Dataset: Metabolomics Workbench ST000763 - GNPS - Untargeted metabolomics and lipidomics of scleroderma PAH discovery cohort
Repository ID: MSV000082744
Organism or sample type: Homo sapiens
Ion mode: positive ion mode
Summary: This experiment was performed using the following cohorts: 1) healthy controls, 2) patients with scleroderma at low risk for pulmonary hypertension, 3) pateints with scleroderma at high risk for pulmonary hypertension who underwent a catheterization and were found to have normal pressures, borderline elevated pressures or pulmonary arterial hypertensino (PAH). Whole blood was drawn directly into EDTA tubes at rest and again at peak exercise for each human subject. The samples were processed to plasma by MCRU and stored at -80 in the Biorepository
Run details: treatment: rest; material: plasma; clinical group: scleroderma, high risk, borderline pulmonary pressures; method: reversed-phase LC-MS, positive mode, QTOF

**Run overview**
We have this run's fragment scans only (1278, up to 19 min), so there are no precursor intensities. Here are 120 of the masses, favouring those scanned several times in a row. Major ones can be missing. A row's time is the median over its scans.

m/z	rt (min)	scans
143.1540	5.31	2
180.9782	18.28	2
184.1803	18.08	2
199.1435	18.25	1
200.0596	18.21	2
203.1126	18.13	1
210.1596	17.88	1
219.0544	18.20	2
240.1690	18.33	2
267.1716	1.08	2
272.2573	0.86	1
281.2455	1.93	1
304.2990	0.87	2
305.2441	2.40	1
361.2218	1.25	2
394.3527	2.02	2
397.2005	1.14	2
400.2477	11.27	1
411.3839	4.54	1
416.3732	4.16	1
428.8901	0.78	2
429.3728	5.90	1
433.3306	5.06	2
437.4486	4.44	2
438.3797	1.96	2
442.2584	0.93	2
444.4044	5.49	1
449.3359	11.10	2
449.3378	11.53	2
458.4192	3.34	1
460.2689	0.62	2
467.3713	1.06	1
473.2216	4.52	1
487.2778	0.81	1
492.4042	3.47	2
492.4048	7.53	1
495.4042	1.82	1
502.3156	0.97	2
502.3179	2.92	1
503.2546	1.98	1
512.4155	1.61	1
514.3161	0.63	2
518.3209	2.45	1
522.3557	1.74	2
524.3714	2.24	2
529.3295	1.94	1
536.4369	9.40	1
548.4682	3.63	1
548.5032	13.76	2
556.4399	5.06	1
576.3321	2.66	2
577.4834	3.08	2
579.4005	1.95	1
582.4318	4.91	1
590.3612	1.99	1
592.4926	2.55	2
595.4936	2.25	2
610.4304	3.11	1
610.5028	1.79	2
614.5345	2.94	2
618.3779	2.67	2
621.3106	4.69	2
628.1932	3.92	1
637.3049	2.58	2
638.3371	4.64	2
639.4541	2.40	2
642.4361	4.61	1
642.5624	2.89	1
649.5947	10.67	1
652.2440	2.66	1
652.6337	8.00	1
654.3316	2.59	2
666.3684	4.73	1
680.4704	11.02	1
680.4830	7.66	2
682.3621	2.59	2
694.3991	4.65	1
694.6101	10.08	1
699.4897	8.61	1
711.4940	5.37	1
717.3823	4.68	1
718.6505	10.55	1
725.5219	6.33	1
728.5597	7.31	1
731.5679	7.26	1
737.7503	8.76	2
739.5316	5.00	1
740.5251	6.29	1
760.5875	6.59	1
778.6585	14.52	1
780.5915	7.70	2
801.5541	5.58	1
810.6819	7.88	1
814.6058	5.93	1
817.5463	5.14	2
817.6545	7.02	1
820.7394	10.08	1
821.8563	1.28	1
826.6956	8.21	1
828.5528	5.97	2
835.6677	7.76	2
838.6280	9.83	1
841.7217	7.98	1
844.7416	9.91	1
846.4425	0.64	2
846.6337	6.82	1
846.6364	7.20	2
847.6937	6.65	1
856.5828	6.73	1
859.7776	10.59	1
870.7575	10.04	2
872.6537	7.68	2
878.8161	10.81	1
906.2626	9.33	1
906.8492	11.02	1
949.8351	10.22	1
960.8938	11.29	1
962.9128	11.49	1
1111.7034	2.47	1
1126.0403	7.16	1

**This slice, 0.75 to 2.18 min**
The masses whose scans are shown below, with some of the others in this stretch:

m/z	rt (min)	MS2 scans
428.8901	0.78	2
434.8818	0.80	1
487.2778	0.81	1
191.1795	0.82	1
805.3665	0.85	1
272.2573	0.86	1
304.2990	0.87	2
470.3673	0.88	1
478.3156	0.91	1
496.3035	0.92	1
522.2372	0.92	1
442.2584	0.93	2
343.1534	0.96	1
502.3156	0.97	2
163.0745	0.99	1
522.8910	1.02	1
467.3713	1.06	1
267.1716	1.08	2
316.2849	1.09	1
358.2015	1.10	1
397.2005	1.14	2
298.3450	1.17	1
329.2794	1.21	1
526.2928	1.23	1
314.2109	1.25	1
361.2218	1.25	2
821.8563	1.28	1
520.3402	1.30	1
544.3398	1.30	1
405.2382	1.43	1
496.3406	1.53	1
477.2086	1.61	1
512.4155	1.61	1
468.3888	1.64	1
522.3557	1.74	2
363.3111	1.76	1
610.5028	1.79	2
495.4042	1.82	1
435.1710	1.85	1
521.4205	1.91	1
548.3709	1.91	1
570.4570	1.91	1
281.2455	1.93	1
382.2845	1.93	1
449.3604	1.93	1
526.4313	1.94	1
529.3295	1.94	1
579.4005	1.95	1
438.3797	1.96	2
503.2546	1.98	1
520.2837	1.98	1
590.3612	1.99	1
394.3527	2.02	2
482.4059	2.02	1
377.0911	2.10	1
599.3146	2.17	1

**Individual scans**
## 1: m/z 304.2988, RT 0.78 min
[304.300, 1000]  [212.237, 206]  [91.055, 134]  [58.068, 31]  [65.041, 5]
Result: Ion formula C21H38N+; adduct and structure open. (p = 0.97). Class: Benzene and substituted derivatives. A better scan would help confirm this.
Peaks:
  212.237 C14H30N+ loss of C7H8
  304.300 precursor

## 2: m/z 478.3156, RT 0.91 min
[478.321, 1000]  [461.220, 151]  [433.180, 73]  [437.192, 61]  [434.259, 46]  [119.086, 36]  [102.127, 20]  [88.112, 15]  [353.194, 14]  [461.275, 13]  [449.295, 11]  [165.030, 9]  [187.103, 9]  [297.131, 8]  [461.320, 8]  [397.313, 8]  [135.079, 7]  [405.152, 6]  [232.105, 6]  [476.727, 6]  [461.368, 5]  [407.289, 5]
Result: Low-mass fragments fit 119.086 C9H11+, 102.127 C6H16N+, 88.112 C5H14N+. No formula scored well. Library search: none.

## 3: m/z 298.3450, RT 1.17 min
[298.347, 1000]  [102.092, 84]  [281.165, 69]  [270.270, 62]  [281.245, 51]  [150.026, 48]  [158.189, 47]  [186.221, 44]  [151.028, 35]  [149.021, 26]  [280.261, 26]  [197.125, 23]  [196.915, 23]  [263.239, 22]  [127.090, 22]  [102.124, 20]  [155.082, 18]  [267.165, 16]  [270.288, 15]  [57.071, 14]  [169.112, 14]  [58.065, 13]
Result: Low-mass fragments fit 58.065 C3H8N+. No formula scored well. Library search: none.

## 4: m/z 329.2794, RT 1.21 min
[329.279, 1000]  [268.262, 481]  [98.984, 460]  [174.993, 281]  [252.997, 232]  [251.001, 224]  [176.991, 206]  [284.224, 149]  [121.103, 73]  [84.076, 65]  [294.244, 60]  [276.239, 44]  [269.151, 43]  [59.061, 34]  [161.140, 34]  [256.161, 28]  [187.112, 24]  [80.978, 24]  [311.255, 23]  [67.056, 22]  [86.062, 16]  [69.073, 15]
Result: Low-mass fragments fit 59.061 C2H7N2+. No formula scored well. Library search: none.

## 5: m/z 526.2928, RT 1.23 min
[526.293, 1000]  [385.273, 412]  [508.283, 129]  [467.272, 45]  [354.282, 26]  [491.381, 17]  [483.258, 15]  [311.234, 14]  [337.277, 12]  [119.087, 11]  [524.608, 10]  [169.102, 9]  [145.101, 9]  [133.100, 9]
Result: Lipid: LPE 22:6 (C27H44NO7P, [M+H]+). Double-bond position and branching are not determined.
Peaks:
  385.273 C25H37O3+
  508.283 C27H43NO6P+ loss of H2O
  526.293 precursor

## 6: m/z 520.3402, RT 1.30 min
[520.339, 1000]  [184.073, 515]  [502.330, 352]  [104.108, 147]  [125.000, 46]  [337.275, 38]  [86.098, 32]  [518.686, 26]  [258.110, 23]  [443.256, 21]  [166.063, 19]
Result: Fragments are those of a lysophosphatidylcholine. Mass fits LPC 18:2, C26H50NO7P, as [M+H]+. Double-bond position and branching are not determined.
Peaks:
  104.108 C5H14NO+
  125.000 C2H6O4P+
  184.073 C5H15NO4P+
  258.110 C8H21NO6P+
  337.275 C21H37O3+
  443.256 C23H40O6P+
  502.330 C26H49NO6P+ loss of H2O
  520.339 precursor

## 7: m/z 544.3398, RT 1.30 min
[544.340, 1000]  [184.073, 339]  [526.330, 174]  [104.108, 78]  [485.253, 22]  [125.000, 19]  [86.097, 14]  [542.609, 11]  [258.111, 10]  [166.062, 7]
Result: LPC 20:4, C28H50NO7P, [M+H]+; lysophosphatidylcholine by its class-specific fragments. The chain is known only by its carbons and double bonds.
Peaks:
  86.097 C5H12N+
  104.108 C5H14NO+
  125.000 C2H6O4P+
  184.073 C5H15NO4P+
  526.330 C28H49NO6P+ loss of H2O
  544.340 precursor

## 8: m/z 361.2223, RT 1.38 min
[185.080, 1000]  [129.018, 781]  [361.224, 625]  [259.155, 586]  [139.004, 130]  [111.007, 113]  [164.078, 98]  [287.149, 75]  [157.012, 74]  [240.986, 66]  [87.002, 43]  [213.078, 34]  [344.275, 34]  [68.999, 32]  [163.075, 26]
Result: C18H32O7, seen as [M+H]+. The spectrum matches Tributyl citrate, C(C)CCOC(=O)CC(O)(CC(=O)OCCCC)C(=O)OCCCC (MSI level 2). Class: Organic acids and derivatives / Carboxylic acids and derivatives.
Peaks:
  111.007 C5H3O3+
  129.018 C5H5O4+
  259.155 C13H23O5+
  361.224 precursor

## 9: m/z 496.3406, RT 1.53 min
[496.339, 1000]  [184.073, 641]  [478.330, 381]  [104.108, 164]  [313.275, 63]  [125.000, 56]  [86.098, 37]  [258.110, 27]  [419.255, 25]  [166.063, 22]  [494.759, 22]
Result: LPC 16:0, C24H50NO7P, [M+H]+; lysophosphatidylcholine by its class-specific fragments. Branching and the place of the chain on the backbone are not determined.
Peaks:
  104.108 C5H14NO+
  125.000 C2H6O4P+
  184.073 C5H15NO4P+
  258.110 C8H21NO6P+
  313.275 C19H37O3+
  478.330 C24H49NO6P+ loss of H2O
  496.339 precursor

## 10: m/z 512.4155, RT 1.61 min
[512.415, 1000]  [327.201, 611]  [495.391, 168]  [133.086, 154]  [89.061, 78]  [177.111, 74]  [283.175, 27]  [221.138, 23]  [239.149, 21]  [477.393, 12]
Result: C26H58NO8+; most likely C26H54O8 as [M+NH4]+. No structure assigned. (p = 0.97). Class: Organooxygen compounds.
Possible structures for C26H54O8 [M+NH4]+ (probability):
  18% Dodecylheptaglycol, CCCCCCCCCCCCOCCOCCOCCOCCOCCOCCOCCO
  7% CCCCCCCCCCC(C)OCCOCCOCCOCCOCCOCCOCCO (in silico)
  6% CCCCCCCC(CCCC)OCCOCCOCCOCCOCCOCCOCCO
  69% none of these
Peaks:
  89.061 C4H9O2+
  133.086 C6H13O3+
  177.111 C8H17O4+
  283.175 C12H27O7+
  327.201 C14H31O8+
  495.391 C26H55O8+ loss of NH3
  512.415 precursor

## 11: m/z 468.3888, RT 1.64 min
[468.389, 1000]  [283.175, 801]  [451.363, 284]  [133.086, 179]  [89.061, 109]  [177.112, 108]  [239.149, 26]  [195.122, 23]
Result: C24H54NO7+; most likely C24H50O7 as [M+NH4]+. No structure assigned. (p = 0.98). Class: Organooxygen compounds.
Possible structures for C24H50O7 [M+NH4]+ (probability):
  45% Hexaethylene glycol monododecyl ether, CCCCCCCCCCCCOCCOCCOCCOCCOCCOCCO
  4% CCCCCCCCCCC(C)OCCOCCOCCOCCOCCOCCO (in silico)
  3% CCCCCCCC(CCCC)OCCOCCOCCOCCOCCOCCO
  48% none of these
Peaks:
  283.175 C12H27O7+
  451.363 C24H51O7+ loss of NH3
  468.389 precursor

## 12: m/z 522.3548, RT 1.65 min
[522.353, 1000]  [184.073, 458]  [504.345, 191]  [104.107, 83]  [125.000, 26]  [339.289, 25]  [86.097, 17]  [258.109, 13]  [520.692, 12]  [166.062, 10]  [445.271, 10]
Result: Fragments are those of a lysophosphatidylcholine. Mass fits LPC 18:1, C26H52NO7P, as [M+H]+. Double-bond position and branching are not determined.
Peaks:
  104.107 C5H14NO+
  125.000 C2H6O4P+
  184.073 C5H15NO4P+
  339.289 C21H39O3+
  504.345 C26H51NO6P+ loss of H2O
  522.353 precursor

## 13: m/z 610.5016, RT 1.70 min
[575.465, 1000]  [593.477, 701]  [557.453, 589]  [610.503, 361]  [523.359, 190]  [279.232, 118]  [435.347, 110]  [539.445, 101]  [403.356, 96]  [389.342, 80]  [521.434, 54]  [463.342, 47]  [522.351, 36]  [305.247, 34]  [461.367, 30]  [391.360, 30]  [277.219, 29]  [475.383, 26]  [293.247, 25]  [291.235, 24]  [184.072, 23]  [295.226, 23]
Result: C36H68NO6+; most likely C36H64O6 as [M+NH4]+. No structure assigned. (p = 0.97).
Peaks:
  279.232 C18H31O2+
  389.342 C26H45O2+
  403.356 C27H47O2+
  435.347 C27H47O4+
  521.434 C36H57O2+
  539.445 C36H59O3+
  575.465 C36H63O5+ loss of H2O + NH3
  593.477 C36H65O6+ loss of NH3
  610.503 precursor

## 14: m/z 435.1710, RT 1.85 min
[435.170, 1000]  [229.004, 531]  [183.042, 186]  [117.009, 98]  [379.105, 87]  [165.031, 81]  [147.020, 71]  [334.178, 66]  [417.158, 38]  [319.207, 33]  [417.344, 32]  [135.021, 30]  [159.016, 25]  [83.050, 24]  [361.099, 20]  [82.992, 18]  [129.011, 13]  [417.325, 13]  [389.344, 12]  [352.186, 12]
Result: C19H33O7P2+; most likely C19H32O7P2 as [M+H]+. No structure assigned. (p = 0.93). Class: Benzene and substituted derivatives.
Possible structures for C19H32O7P2 [M+H]+ (probability):
  20% CC(C)(C)c1ccc(OP2OCC(CO)(COP(O)O)CO2)c(C(C)(C)C)c1 (in silico)
  80% none of these
Peaks:
  83.050 C5H7O+
  135.021 C4H8O3P+
  165.031 C5H10O4P+
  229.004 C5H11O6P2+
  379.105 C15H25O7P2+ loss of C4H8
  417.158 C19H31O6P2+ loss of H2O
  435.170 precursor

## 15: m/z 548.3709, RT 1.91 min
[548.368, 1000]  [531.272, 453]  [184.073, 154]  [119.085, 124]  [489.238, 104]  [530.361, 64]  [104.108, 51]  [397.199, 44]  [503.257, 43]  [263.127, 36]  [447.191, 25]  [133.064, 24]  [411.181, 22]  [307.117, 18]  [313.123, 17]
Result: Lipid: LPC 20:2 (C28H54NO7P, [M+H]+). Double-bond position and branching are not determined.
Peaks:
  104.108 C5H14NO+
  119.085 C9H11+
  133.064 C9H9O+
  184.073 C5H15NO4P+
  263.127 C15H19O4+
  530.361 C28H53NO6P+ loss of H2O
  548.368 precursor

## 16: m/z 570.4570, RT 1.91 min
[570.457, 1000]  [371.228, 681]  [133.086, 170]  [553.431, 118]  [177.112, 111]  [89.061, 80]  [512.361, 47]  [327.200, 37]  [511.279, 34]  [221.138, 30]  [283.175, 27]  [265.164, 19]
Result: C29H64NO9+; most likely C29H60O9 as [M+NH4]+. No structure assigned. (p = 0.96). Class: Organooxygen compounds.
Possible structures for C29H60O9 [M+NH4]+ (probability):
  23% CCCCCCCCCCCC(C)OCCOCCOCCOCCOCCOCCOCCOCCO
  6% CCCCCCCCCCCCCOCCOCCOCCOCCOCCOCCOCCOCCO
  3% CCCCCCC(CCCCCC)OCCOCCOCCOCCOCCOCCOCCOCCO (in silico)
  68% none of these
Peaks:
  133.086 C6H13O3+
  177.112 C8H17O4+
  221.138 C10H21O5+
  327.200 C14H31O8+
  371.228 C16H35O9+
  553.431 C29H61O9+ loss of NH3
  570.457 precursor

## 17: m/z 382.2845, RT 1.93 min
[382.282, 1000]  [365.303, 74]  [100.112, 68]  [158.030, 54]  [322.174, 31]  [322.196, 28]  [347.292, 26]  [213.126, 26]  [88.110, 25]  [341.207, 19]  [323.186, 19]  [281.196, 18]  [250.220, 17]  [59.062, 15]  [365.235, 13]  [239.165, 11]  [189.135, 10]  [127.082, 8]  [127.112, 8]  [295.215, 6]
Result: Low-mass fragments fit 127.112 C8H15O+, 100.112 C6H14N+. No formula scored well. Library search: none.

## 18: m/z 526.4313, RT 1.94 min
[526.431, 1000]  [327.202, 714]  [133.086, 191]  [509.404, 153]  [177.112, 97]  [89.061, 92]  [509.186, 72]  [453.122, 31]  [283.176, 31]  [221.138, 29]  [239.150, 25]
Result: C27H60NO8+; most likely C27H56O8 as [M+NH4]+. No structure assigned. (p = 0.92).
Peaks:
  283.176 C12H27O7+
  327.202 C14H31O8+
  509.404 C27H57O8+ loss of NH3
  526.431 precursor

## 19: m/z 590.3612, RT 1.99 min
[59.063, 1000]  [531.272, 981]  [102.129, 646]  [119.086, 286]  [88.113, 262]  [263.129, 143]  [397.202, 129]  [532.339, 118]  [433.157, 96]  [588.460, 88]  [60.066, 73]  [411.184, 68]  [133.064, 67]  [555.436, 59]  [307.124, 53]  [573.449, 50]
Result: Low-mass fragments fit 119.086 C9H11+, 102.129 C6H16N+, 88.113 C5H14N+. No formula scored well. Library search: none.

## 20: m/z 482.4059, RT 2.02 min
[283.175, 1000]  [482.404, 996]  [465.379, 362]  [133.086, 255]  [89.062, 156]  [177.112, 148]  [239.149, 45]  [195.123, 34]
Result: C25H56NO7+; most likely C25H52O7 as [M+NH4]+. No structure assigned. (p = 0.94). Class: Organooxygen compounds.
Possible structures for C25H52O7 [M+NH4]+ (probability):
  22% CCCCCCCCCCCCCOCCOCCOCCOCCOCCOCCO
  10% CCCCCCCCCCCC(C)OCCOCCOCCOCCOCCOCCO (in silico)
  68% none of these
Peaks:
  239.149 C10H23O6+
  283.175 C12H27O7+
  465.379 C25H53O7+ loss of NH3
  482.404 precursor

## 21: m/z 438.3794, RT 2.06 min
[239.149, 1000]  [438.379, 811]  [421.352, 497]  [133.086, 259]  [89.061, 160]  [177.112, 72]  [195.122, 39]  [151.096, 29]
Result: C23H52NO6+; most likely C23H48O6 as [M+NH4]+. No structure assigned. (p = 0.98). Class: Organooxygen compounds.
Possible structures for C23H48O6 [M+NH4]+ (probability):
  20% 2-[2-[2-[2-(2-tridecoxyethoxy)ethoxy]ethoxy]ethoxy]ethanol, CCCCCCCCCCCCCOCCOCCOCCOCCOCCO
  8% CCCCCCCCCCCC(C)OCCOCCOCCOCCOCCO (in silico)
  3% CC(C)CC(C)CCCC(C)CCOCCOCCOCCOCCOCCO
  69% none of these
Peaks:
  239.149 C10H23O6+
  421.352 C23H49O6+ loss of NH3
  438.379 precursor

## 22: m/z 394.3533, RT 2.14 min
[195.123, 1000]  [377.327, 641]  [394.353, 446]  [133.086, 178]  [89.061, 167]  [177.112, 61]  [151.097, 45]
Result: C21H48NO5+; most likely C21H44O5 as [M+NH4]+. No structure assigned. (p = 0.95). Class: Organooxygen compounds.
Possible structures for C21H44O5 [M+NH4]+ (probability):
  26% 2-[2-[2-(2-tridecoxyethoxy)ethoxy]ethoxy]ethanol, CCCCCCCCCCCCCOCCOCCOCCOCCO
  3% 2-[2-[2-[2-(11-methyldodecoxy)ethoxy]ethoxy]ethoxy]ethanol, CC(C)CCCCCCCCCCOCCOCCOCCOCCO
  71% none of these
Peaks:
  151.097 C6H15O4+
  195.123 C8H19O5+
  377.327 C21H45O5+ loss of NH3
  394.353 precursor

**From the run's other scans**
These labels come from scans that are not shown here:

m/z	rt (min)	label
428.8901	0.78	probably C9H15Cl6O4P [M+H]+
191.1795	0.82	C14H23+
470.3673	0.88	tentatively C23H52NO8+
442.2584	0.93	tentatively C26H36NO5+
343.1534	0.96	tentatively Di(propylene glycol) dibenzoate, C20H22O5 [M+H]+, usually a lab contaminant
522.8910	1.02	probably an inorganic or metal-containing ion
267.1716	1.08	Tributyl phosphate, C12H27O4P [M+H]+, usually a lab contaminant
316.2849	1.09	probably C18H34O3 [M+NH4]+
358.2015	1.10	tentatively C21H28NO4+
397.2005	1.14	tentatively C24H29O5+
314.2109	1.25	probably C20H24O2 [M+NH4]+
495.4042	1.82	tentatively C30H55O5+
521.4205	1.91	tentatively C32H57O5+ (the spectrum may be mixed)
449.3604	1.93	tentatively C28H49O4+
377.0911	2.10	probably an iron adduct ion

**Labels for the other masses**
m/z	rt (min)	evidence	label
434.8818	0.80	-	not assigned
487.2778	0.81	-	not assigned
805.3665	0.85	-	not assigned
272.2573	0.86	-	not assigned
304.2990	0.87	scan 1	probably C21H38N+
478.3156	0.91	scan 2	not assigned
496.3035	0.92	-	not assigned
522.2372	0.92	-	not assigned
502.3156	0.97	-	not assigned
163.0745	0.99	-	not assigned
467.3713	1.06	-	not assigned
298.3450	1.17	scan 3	not assigned
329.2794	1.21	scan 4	not assigned
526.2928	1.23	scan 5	LPE 22:6, C27H44NO7P [M+H]+
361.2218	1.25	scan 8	putatively Tributyl citrate, C18H32O7 [M+H]+, usually a lab contaminant
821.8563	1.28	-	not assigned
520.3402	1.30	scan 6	LPC 18:2, C26H50NO7P [M+H]+
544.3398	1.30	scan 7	LPC 20:4, C28H50NO7P [M+H]+
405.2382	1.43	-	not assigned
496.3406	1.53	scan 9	LPC 16:0, C24H50NO7P [M+H]+
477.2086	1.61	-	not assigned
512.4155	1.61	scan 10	probably C26H54O8 [M+NH4]+
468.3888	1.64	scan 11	probably C24H50O7 [M+NH4]+
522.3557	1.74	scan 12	LPC 18:1, C26H52NO7P [M+H]+
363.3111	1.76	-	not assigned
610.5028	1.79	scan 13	probably C36H64O6 [M+NH4]+
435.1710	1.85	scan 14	probably C19H32O7P2 [M+H]+
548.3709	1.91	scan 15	LPC 20:2, C28H54NO7P [M+H]+
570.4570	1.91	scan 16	probably C29H60O9 [M+NH4]+, in a PEG-type series, so probably a contaminant
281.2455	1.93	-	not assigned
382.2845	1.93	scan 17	not assigned
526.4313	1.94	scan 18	probably C27H56O8 [M+NH4]+, in a PEG-type series, so probably a contaminant
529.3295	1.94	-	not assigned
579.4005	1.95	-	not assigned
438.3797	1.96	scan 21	probably C23H48O6 [M+NH4]+, in a PEG-type series, so probably a contaminant
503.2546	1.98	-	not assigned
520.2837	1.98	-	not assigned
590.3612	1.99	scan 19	not assigned
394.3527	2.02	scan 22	probably C21H44O5 [M+NH4]+, in a PEG-type series, so probably a contaminant
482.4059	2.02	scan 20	probably C25H52O7 [M+NH4]+, in a PEG-type series, so probably a contaminant
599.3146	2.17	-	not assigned